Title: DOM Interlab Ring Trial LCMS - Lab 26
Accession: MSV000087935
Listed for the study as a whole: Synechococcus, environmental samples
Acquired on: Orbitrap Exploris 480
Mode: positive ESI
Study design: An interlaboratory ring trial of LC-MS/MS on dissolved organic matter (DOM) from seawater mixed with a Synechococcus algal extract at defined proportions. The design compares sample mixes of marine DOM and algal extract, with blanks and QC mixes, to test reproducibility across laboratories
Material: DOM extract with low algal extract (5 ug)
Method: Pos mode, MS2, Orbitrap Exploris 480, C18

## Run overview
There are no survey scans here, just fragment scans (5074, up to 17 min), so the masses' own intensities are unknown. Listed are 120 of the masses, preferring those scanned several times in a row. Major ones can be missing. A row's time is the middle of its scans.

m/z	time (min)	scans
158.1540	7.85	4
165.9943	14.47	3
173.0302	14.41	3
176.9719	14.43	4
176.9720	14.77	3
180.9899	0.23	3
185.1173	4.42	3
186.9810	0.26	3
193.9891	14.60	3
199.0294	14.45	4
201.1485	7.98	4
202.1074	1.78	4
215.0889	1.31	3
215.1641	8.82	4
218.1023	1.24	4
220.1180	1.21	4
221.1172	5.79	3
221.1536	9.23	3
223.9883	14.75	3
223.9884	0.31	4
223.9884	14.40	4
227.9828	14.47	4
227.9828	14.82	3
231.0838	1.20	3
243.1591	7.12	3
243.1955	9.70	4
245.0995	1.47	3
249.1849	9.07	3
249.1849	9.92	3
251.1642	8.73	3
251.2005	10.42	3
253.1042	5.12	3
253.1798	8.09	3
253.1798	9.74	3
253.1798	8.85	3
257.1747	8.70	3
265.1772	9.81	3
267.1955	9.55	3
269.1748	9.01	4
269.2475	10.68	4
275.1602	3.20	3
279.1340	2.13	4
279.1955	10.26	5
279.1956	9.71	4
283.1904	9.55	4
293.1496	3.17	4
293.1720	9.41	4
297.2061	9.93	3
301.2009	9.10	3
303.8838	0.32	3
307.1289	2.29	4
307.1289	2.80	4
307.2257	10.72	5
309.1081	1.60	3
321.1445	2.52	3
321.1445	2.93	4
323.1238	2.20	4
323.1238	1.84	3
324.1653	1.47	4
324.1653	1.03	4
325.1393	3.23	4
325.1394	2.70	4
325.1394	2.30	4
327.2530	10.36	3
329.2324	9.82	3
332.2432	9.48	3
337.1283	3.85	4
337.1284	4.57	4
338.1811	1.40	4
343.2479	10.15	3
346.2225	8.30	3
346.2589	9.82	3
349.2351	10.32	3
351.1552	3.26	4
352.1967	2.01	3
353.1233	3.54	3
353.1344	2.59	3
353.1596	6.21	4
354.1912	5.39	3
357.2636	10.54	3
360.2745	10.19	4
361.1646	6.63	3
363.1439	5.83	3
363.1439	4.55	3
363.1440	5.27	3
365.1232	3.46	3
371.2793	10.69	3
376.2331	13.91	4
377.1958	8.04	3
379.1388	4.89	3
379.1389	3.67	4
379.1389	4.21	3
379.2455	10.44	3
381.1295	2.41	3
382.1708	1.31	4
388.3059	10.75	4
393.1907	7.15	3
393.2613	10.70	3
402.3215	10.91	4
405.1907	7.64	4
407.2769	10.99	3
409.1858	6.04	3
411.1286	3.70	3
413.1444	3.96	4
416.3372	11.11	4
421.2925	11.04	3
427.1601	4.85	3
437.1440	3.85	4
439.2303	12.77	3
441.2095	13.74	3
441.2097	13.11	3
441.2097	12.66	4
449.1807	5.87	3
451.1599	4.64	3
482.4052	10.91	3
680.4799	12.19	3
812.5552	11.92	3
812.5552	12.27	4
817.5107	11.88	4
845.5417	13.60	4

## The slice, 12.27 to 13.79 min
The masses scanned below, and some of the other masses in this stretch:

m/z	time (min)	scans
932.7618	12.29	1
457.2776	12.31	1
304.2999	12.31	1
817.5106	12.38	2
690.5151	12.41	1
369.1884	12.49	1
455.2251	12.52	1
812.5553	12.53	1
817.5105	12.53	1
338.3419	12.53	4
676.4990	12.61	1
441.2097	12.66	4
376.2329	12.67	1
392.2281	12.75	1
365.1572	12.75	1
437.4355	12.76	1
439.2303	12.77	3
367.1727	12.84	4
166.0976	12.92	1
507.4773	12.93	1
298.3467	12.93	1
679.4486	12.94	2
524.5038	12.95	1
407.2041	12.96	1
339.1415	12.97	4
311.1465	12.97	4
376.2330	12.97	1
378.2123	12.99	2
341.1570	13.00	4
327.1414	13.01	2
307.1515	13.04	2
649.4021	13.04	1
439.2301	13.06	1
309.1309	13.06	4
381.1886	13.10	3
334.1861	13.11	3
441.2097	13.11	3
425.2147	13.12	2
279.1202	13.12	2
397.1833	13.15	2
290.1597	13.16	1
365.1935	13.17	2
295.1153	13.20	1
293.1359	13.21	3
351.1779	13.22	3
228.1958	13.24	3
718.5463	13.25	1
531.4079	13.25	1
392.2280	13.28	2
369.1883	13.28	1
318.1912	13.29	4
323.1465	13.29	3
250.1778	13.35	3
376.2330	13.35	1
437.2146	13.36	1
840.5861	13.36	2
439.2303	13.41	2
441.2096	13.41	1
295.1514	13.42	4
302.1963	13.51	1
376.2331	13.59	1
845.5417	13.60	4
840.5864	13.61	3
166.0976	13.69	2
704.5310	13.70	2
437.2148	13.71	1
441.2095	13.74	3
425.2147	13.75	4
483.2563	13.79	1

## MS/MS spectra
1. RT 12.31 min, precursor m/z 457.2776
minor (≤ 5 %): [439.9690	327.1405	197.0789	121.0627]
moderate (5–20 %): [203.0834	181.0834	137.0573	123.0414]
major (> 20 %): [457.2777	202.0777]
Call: Tentative formulas, best first: C22H42NaO8+, score 0.45. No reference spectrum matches.

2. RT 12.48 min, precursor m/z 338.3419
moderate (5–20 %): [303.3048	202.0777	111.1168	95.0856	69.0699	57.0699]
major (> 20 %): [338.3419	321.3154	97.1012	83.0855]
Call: Likely formula C22H43NO ([M+H]+, ion C22H44NO+). Likely class: Fatty Acyls.
Fragment ions:
57.0699 = C4H9+
69.0699 = C5H9+
83.0855 = C6H11+
95.0856 = C7H11+
97.1012 = C7H13+
111.1168 = C8H15+
303.3048 = C22H39+
321.3154 = C22H41O+
338.3419 = C22H44NO+ (precursor)

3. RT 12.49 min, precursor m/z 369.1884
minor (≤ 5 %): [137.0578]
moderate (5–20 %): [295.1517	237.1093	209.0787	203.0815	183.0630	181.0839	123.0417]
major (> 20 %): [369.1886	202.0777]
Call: Tentative composition C17H30NaO7+.

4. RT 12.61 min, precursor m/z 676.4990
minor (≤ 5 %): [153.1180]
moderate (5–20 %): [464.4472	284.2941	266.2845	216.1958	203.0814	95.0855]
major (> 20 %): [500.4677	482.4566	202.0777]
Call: Likely formula C36H69NO10 ([M+H]+, ion C36H70NO10+).
Fragment ions:
95.0855 = C7H11+
216.1958 = C12H26NO2+
266.2845 = C18H36N+
284.2941 = C18H38NO+
464.4472 = C30H58NO2+
482.4566 = C30H60NO3+
500.4677 = C30H62NO4+
Structure candidates for C36H69NO10 [M+H]+, most likely first:
0.22 CCCCCCCCCCCCCCCC(O)C(COC1OC(C(=O)O)C(O)C(O)C1O)NC(=O)C(O)CCCCCCCCCC (in silico)
0.78 none of these

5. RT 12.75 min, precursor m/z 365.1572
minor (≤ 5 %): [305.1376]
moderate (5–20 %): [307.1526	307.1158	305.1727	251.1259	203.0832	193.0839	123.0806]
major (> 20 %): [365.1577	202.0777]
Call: Tentative formulas, best first: C17H26NaO7+, score 0.23. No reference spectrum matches.

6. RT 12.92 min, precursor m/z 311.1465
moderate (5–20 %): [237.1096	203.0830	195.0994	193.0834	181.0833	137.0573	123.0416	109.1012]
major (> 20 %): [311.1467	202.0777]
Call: Tentative composition C14H24NaO6+.
Fragment ions:
109.1012 = C8H13+
123.0416 = C5H8NaO2+
137.0573 = C6H10NaO2+
181.0833 = C8H14NaO3+
193.0834 = C9H14NaO3+
195.0994 = C9H16NaO3+
237.1096 = C11H18NaO4+
311.1467 = C14H24NaO6+ (precursor)

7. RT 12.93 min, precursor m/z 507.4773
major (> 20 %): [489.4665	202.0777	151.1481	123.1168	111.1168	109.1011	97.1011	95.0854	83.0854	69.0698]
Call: Ion formula C33H63O3+; adduct and structure open. Another ion of the same compound would help confirm this.
Fragment ions:
69.0698 = C5H9+
83.0854 = C6H11+
95.0854 = C7H11+
97.1011 = C7H13+
109.1011 = C8H13+
111.1168 = C8H15+
123.1168 = C9H15+
151.1481 = C11H19+
489.4665 = C33H61O2+

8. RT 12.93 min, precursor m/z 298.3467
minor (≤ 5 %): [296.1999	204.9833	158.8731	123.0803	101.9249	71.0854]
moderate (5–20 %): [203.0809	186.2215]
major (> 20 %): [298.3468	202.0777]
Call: Tentative composition C20H44N+.

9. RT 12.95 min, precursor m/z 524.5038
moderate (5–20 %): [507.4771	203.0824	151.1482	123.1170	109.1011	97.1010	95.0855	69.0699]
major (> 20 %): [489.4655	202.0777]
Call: Likely formula C33H62O3 ([M+NH4]+, ion C33H66NO3+).

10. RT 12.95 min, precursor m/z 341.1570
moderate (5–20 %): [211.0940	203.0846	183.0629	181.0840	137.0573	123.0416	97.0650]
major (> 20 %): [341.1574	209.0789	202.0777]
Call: Tentative composition C15H26NaO7+. The call may need more than this one scan.

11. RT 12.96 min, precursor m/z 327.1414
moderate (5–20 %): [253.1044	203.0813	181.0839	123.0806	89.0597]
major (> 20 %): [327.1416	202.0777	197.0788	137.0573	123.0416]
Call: Tentative composition C14H24NaO7+.

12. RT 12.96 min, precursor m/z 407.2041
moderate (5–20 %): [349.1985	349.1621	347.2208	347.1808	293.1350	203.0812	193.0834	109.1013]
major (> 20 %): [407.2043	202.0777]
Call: Ion formula C20H32NaO7+; adduct and structure open. Another ion of the same compound would help confirm this.
Fragment ions:
109.1013 = C8H13+
193.0834 = C9H14NaO3+
293.1350 = C14H22NaO5+
349.1621 = C17H26NaO6+
349.1985 = C18H30NaO5+
407.2043 = C20H32NaO7+ (precursor)

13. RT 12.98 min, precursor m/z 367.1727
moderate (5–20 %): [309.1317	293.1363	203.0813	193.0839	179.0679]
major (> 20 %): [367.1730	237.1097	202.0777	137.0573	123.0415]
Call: Likely formula C17H28O7 ([M+Na]+, ion C17H28NaO7+).

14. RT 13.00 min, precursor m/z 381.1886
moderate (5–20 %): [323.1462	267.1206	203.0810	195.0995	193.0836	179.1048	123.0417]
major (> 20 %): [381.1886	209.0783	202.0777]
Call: Likely formula C18H30O7 ([M+Na]+, ion C18H30NaO7+).

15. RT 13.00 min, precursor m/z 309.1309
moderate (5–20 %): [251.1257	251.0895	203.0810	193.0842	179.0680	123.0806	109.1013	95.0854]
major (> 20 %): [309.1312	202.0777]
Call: Tentative composition C14H22NaO6+.

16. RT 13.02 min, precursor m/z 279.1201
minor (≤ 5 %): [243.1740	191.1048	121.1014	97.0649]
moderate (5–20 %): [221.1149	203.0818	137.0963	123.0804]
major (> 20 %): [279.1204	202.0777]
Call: Ion formula C13H20NaO5+; adduct and structure open. Another ion of the same compound would help confirm this.

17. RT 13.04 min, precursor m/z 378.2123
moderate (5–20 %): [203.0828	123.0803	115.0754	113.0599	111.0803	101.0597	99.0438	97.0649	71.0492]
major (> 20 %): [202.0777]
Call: Tentative composition C17H32NO8+.
Fragment ions:
71.0492 = C4H7O+
97.0649 = C6H9O+
99.0438 = C5H7O2+
101.0597 = C5H9O2+
111.0803 = C7H11O+
113.0599 = C6H9O2+
115.0754 = C6H11O2+
Structure candidates for C17H28O8 [M+NH4]+, most likely first:
0.19 C(OCC(COCC1CO1)(COCC1CO1)COCC1CO1)C1CO1
0.81 none of these

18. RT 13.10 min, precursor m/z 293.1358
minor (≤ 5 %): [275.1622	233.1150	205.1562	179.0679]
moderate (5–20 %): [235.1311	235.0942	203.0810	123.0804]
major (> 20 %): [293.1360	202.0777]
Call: Tentative composition C14H22NaO5+. The call may need more than this one scan.

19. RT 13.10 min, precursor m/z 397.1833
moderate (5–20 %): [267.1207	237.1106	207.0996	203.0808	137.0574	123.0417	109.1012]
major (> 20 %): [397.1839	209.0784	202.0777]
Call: Tentative composition C18H30NaO8+.
Fragment ions:
109.1012 = C8H13+
123.0417 = C5H8NaO2+
137.0574 = C6H10NaO2+
207.0996 = C10H16NaO3+
209.0784 = C9H14NaO4+
237.1106 = C11H18NaO4+
267.1207 = C12H20NaO5+
397.1839 = C18H30NaO8+ (precursor)

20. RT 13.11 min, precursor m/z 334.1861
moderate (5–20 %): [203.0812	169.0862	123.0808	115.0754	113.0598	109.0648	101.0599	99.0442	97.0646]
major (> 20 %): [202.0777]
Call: Tentative composition C15H28NO7+. Another ion of the same compound would help confirm this. Some main peaks are unassigned, so the spectrum may be mixed.

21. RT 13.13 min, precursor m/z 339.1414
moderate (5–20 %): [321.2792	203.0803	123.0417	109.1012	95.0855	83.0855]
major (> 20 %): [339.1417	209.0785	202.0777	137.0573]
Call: Likely formula C15H24O7 ([M+Na]+, ion C15H24NaO7+).

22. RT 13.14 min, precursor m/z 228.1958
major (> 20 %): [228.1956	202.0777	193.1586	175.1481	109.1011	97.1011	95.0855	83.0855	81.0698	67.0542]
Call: Ion formula C13H26NO2+; adduct and structure open.
Fragment ions:
67.0542 = C5H7+
81.0698 = C6H9+
83.0855 = C6H11+
95.0855 = C7H11+
97.1011 = C7H13+
109.1011 = C8H13+
175.1481 = C13H19+
193.1586 = C13H21O+
228.1956 = C13H26NO2+ (precursor)

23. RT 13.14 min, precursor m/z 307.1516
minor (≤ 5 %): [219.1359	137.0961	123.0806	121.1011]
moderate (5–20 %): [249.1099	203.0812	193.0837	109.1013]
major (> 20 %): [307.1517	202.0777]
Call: Tentative composition C15H24NaO5+.

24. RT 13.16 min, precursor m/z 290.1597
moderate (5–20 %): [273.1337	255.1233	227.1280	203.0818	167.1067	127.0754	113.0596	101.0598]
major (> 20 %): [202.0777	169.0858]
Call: Tentative composition C13H24NO6+. Some main peaks are unassigned, so the spectrum may be mixed.

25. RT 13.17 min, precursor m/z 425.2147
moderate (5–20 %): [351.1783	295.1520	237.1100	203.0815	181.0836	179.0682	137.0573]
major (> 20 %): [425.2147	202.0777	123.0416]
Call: Likely formula C20H34O8 ([M+Na]+, ion C20H34NaO8+). This scan alone may not settle the call.
Fragment ions:
123.0416 = C5H8NaO2+
137.0573 = C6H10NaO2+
179.0682 = C8H12NaO3+
181.0836 = C8H14NaO3+
237.1100 = C11H18NaO4+
295.1520 = C14H24NaO5+
351.1783 = C17H28NaO6+
425.2147 = C20H34NaO8+ (precursor)

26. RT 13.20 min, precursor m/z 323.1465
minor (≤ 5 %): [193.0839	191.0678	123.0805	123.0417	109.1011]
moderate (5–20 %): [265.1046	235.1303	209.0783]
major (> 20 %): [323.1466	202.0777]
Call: Tentative composition C15H24NaO6+.
Fragment ions:
109.1011 = C8H13+
123.0417 = C5H8NaO2+
191.0678 = C9H12NaO3+
193.0839 = C9H14NaO3+
209.0783 = C9H14NaO4+
235.1303 = C12H20NaO3+
265.1046 = C12H18NaO5+
323.1466 = C15H24NaO6+ (precursor)

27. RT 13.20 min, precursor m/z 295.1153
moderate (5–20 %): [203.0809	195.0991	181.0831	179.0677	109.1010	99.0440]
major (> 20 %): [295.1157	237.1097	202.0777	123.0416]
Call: Tentative composition C13H20NaO6+. The call may need more than this one scan.
Fragment ions:
99.0440 = C5H7O2+
109.1010 = C8H13+
123.0416 = C5H8NaO2+
179.0677 = C8H12NaO3+
181.0831 = C8H14NaO3+
195.0991 = C9H16NaO3+
237.1097 = C11H18NaO4+
295.1157 = C13H20NaO6+ (precursor)

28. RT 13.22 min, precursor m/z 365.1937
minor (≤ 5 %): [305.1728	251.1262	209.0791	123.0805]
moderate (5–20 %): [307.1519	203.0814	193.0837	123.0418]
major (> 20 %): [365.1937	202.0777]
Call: Tentative composition C18H30NaO6+. The call may need more than this one scan.

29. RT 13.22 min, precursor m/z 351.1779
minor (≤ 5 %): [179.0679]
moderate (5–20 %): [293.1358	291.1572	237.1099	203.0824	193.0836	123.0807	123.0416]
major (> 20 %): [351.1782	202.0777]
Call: Tentative composition C17H28NaO6+.
Fragment ions:
123.0416 = C5H8NaO2+
179.0679 = C8H12NaO3+
193.0836 = C9H14NaO3+
237.1099 = C11H18NaO4+
291.1572 = C15H24NaO4+
293.1358 = C14H22NaO5+
351.1782 = C17H28NaO6+ (precursor)

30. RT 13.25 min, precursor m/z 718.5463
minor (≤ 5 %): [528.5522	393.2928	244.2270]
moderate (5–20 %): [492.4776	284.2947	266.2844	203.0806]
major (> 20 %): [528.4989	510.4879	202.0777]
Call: Likely formula C39H75NO10 ([M+H]+, ion C39H76NO10+). Likely class: Sphingolipids. This scan alone may not settle the call.
Fragment ions:
244.2270 = C14H30NO2+
266.2844 = C18H36N+
284.2947 = C18H38NO+
492.4776 = C32H62NO2+
510.4879 = C32H64NO3+
528.4989 = C32H66NO4+
Structure candidates for C39H75NO10 [M+H]+, most likely first:
0.14 CCCCCCCCCCCCCCCC(O)C(COC1OC(C(=O)OC)C(O)C(O)C1O)NC(=O)C(O)CCCCCCCCCCCC
0.86 none of these

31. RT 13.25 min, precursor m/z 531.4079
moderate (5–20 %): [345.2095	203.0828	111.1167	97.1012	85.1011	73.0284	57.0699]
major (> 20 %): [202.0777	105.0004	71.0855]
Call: Tentatively CCCCCCCCCCCCOC(=O)CCSCCC(=O)OCCCCCCC(O)CCCCC or a related isomer (C30H58O5S, [M+H]+). Likely class: Carboxylic acids and derivatives.
Fragment ions:
57.0699 = C4H9+
71.0855 = C5H11+
73.0284 = C3H5O2+
85.1011 = C6H13+
97.1012 = C7H13+
105.0004 = C3H5O2S+
111.1167 = C8H15+
345.2095 = C18H33O4S+

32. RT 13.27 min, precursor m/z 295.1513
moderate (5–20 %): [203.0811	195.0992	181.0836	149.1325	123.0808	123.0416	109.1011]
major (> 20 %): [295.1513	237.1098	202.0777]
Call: Probably not a sample metabolite as such: magnesium adduct ion, MgC16H24O2Na+.

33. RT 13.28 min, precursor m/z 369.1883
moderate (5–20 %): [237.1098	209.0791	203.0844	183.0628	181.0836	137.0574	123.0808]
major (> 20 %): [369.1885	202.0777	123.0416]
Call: Tentative composition C17H30NaO7+.

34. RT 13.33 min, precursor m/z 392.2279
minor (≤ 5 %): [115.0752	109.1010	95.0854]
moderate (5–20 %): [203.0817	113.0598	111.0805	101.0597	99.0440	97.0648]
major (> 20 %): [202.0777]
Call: Tentative composition C18H34NO8+. Another ion of the same compound would help confirm this.
Fragment ions:
97.0648 = C6H9O+
99.0440 = C5H7O2+
101.0597 = C5H9O2+
109.1010 = C8H13+
111.0805 = C7H11O+
113.0598 = C6H9O2+

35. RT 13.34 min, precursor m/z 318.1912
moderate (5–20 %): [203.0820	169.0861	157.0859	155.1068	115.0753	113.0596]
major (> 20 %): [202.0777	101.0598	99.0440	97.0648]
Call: Tentative composition C15H28NO6+. The call may need more than this one scan.
Fragment ions:
97.0648 = C6H9O+
99.0440 = C5H7O2+
101.0598 = C5H9O2+
113.0596 = C6H9O2+
115.0753 = C6H11O2+
155.1068 = C9H15O2+
157.0859 = C8H13O3+
169.0861 = C9H13O3+

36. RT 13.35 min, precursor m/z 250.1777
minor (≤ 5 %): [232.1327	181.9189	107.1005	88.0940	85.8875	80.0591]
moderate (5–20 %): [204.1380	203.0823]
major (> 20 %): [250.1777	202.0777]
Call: Ion formula C13H25NNaO2+; adduct and structure open. Another ion of the same compound would help confirm this.

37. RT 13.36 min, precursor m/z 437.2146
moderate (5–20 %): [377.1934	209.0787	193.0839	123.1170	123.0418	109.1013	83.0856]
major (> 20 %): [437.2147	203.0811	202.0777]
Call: By mass alone: 123.1170 C9H15+, 109.1013 C8H13+, 83.0856 C6H11+. No formula scored well. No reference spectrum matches.

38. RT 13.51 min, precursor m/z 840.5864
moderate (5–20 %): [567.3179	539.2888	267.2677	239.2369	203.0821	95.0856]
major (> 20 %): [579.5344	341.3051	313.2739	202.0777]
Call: Fragments are those of a sulfoquinovosyldiacylglycerol. Mass fits SQDG 16:0_18:0, C43H82O12S, as [M+NH4]+.
Fragment ions:
95.0856 = C7H11+
239.2369 = C16H31O+
267.2677 = C18H35O+
313.2739 = C19H37O3+
341.3051 = C21H41O3+
539.2888 = C25H47O10S+
579.5344 = C37H71O4+

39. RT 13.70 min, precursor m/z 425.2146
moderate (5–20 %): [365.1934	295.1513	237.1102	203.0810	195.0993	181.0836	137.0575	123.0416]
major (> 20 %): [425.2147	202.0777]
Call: Likely formula C20H34O8 ([M+Na]+, ion C20H34NaO8+).
Fragment ions:
123.0416 = C5H8NaO2+
137.0575 = C6H10NaO2+
181.0836 = C8H14NaO3+
195.0993 = C9H16NaO3+
237.1102 = C11H18NaO4+
295.1513 = C14H24NaO5+
365.1934 = C18H30NaO6+
425.2147 = C20H34NaO8+ (precursor)

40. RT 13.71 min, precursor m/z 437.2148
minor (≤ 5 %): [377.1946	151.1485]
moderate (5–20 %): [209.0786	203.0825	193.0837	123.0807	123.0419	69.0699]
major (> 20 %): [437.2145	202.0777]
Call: By mass alone: 69.0699 C5H9+. No formula scored well. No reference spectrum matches.

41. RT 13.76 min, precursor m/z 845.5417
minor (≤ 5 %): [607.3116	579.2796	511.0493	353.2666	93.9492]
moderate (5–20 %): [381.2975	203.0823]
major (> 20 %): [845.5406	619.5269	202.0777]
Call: This mass peaks at the same time as that of scan 38, and together they fit one molecule, C43H82O12S, as [M+NH4]+ there and [M+Na]+ here. Probably SQDG 34:0, C43H82O12S, as [M+Na]+. Another ion of the same compound would help confirm this.
Fragment ions:
353.2666 = C19H38NaO4+
381.2975 = C21H42NaO4+
607.3116 = C27H52NaO11S+
619.5269 = C37H72NaO5+
845.5406 = C43H82NaO12S+ (precursor)

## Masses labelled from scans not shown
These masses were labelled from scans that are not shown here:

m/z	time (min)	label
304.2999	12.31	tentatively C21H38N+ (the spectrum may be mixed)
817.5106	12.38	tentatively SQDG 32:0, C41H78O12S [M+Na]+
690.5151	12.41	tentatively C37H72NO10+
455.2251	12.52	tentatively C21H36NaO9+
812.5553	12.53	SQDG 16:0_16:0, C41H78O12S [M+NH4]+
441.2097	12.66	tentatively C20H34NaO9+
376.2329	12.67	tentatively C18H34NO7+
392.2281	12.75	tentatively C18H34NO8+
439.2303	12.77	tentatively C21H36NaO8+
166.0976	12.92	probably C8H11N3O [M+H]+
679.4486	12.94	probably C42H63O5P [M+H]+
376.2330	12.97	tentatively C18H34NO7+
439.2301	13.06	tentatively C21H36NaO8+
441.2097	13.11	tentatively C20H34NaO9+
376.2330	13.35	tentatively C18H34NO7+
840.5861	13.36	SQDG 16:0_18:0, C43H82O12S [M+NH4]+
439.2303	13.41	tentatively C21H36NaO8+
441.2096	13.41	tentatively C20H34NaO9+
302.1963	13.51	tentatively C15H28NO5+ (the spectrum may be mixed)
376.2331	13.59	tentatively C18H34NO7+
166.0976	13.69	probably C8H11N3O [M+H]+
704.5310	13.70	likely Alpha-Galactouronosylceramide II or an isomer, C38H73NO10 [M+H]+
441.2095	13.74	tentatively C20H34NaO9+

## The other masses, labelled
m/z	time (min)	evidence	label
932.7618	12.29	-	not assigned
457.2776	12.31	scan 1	not assigned
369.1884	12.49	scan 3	tentatively C17H30NaO7+
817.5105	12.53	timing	probably [M+Na]+ of the molecule that gives 812.5553 (SQDG 16:0_16:0)
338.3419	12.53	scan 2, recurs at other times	probably C22H43NO [M+H]+ (perhaps background, or a peak's tail)
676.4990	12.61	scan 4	probably C36H69NO10 [M+H]+
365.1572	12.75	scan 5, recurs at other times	not assigned (perhaps background, or a peak's tail)
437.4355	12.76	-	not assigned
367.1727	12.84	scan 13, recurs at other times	probably C17H28O7 [M+Na]+ (perhaps background, or a peak's tail)
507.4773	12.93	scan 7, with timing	probably [M+H]+ of the molecule that gives 524.5038 (C33H62O3)
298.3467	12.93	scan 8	tentatively C20H44N+
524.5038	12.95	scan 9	probably C33H62O3 [M+NH4]+
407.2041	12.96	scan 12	probably C20H32NaO7+
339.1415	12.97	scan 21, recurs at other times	probably C15H24O7 [M+Na]+ (perhaps background, or a peak's tail)
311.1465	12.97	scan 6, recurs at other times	tentatively C14H24NaO6+ (perhaps background, or a peak's tail)
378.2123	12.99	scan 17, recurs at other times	tentatively C17H32NO8+ (perhaps background, or a peak's tail)
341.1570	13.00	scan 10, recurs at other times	tentatively C15H26NaO7+ (perhaps background, or a peak's tail)
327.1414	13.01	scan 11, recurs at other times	tentatively C14H24NaO7+ (perhaps background, or a peak's tail)
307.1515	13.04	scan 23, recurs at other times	tentatively C15H24NaO5+ (perhaps background, or a peak's tail)
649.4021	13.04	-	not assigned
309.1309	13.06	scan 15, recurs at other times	tentatively C14H22NaO6+ (perhaps background, or a peak's tail)
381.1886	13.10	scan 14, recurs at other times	probably C18H30O7 [M+Na]+ (perhaps background, or a peak's tail)
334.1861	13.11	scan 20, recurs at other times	tentatively C15H28NO7+ (the spectrum may be mixed) (perhaps background, or a peak's tail)
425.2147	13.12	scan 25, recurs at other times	probably C20H34O8 [M+Na]+ (perhaps background, or a peak's tail)
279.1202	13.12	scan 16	probably C13H20NaO5+
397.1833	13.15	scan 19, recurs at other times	tentatively C18H30NaO8+ (perhaps background, or a peak's tail)
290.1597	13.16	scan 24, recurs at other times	tentatively C13H24NO6+ (the spectrum may be mixed) (perhaps background, or a peak's tail)
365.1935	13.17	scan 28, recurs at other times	tentatively C18H30NaO6+ (perhaps background, or a peak's tail)
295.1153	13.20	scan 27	tentatively C13H20NaO6+
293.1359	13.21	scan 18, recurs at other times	tentatively C14H22NaO5+ (perhaps background, or a peak's tail)
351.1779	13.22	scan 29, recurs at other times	tentatively C17H28NaO6+ (perhaps background, or a peak's tail)
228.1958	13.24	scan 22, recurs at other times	C13H26NO2+ (perhaps background, or a peak's tail)
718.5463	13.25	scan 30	probably C39H75NO10 [M+H]+
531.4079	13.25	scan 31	tentatively CCCCCCCCCCCCOC(=O)CCSCCC(=O)OCCCCCCC(O)CCCCC or an isomer, C30H58O5S [M+H]+, usually a lab contaminant
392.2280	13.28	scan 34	tentatively C18H34NO8+
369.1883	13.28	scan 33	tentatively C17H30NaO7+
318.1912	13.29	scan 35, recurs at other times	tentatively C15H28NO6+ (perhaps background, or a peak's tail)
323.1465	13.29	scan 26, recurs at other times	tentatively C15H24NaO6+ (perhaps background, or a peak's tail)
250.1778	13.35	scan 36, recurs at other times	probably C13H25NNaO2+ (perhaps background, or a peak's tail)
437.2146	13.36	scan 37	not assigned
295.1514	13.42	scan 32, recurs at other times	probably a magnesium adduct ion (perhaps background, or a peak's tail)
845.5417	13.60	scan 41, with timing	probably [M+Na]+ of the molecule that gives 840.5864 (SQDG 16:0_18:0)
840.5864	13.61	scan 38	SQDG 16:0_18:0, C43H82O12S [M+NH4]+
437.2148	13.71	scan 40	not assigned
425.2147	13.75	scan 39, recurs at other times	probably C20H34O8 [M+Na]+ (perhaps background, or a peak's tail)
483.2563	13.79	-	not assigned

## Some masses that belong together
- At 12.53 min, 2 masses probably come from one molecule, SQDG 16:0_16:0 (C41H78O12S): 812.5553 [M+NH4]+ and 817.5105 [M+Na]+.
- At 12.95 min, 2 masses probably come from one molecule, C33H62O3: 524.5038 [M+NH4]+ and 507.4773 [M+H]+.
- At 13.61 min, 2 masses probably come from one molecule, SQDG 16:0_18:0 (C43H82O12S): 840.5864 [M+NH4]+ and 845.5417 [M+Na]+.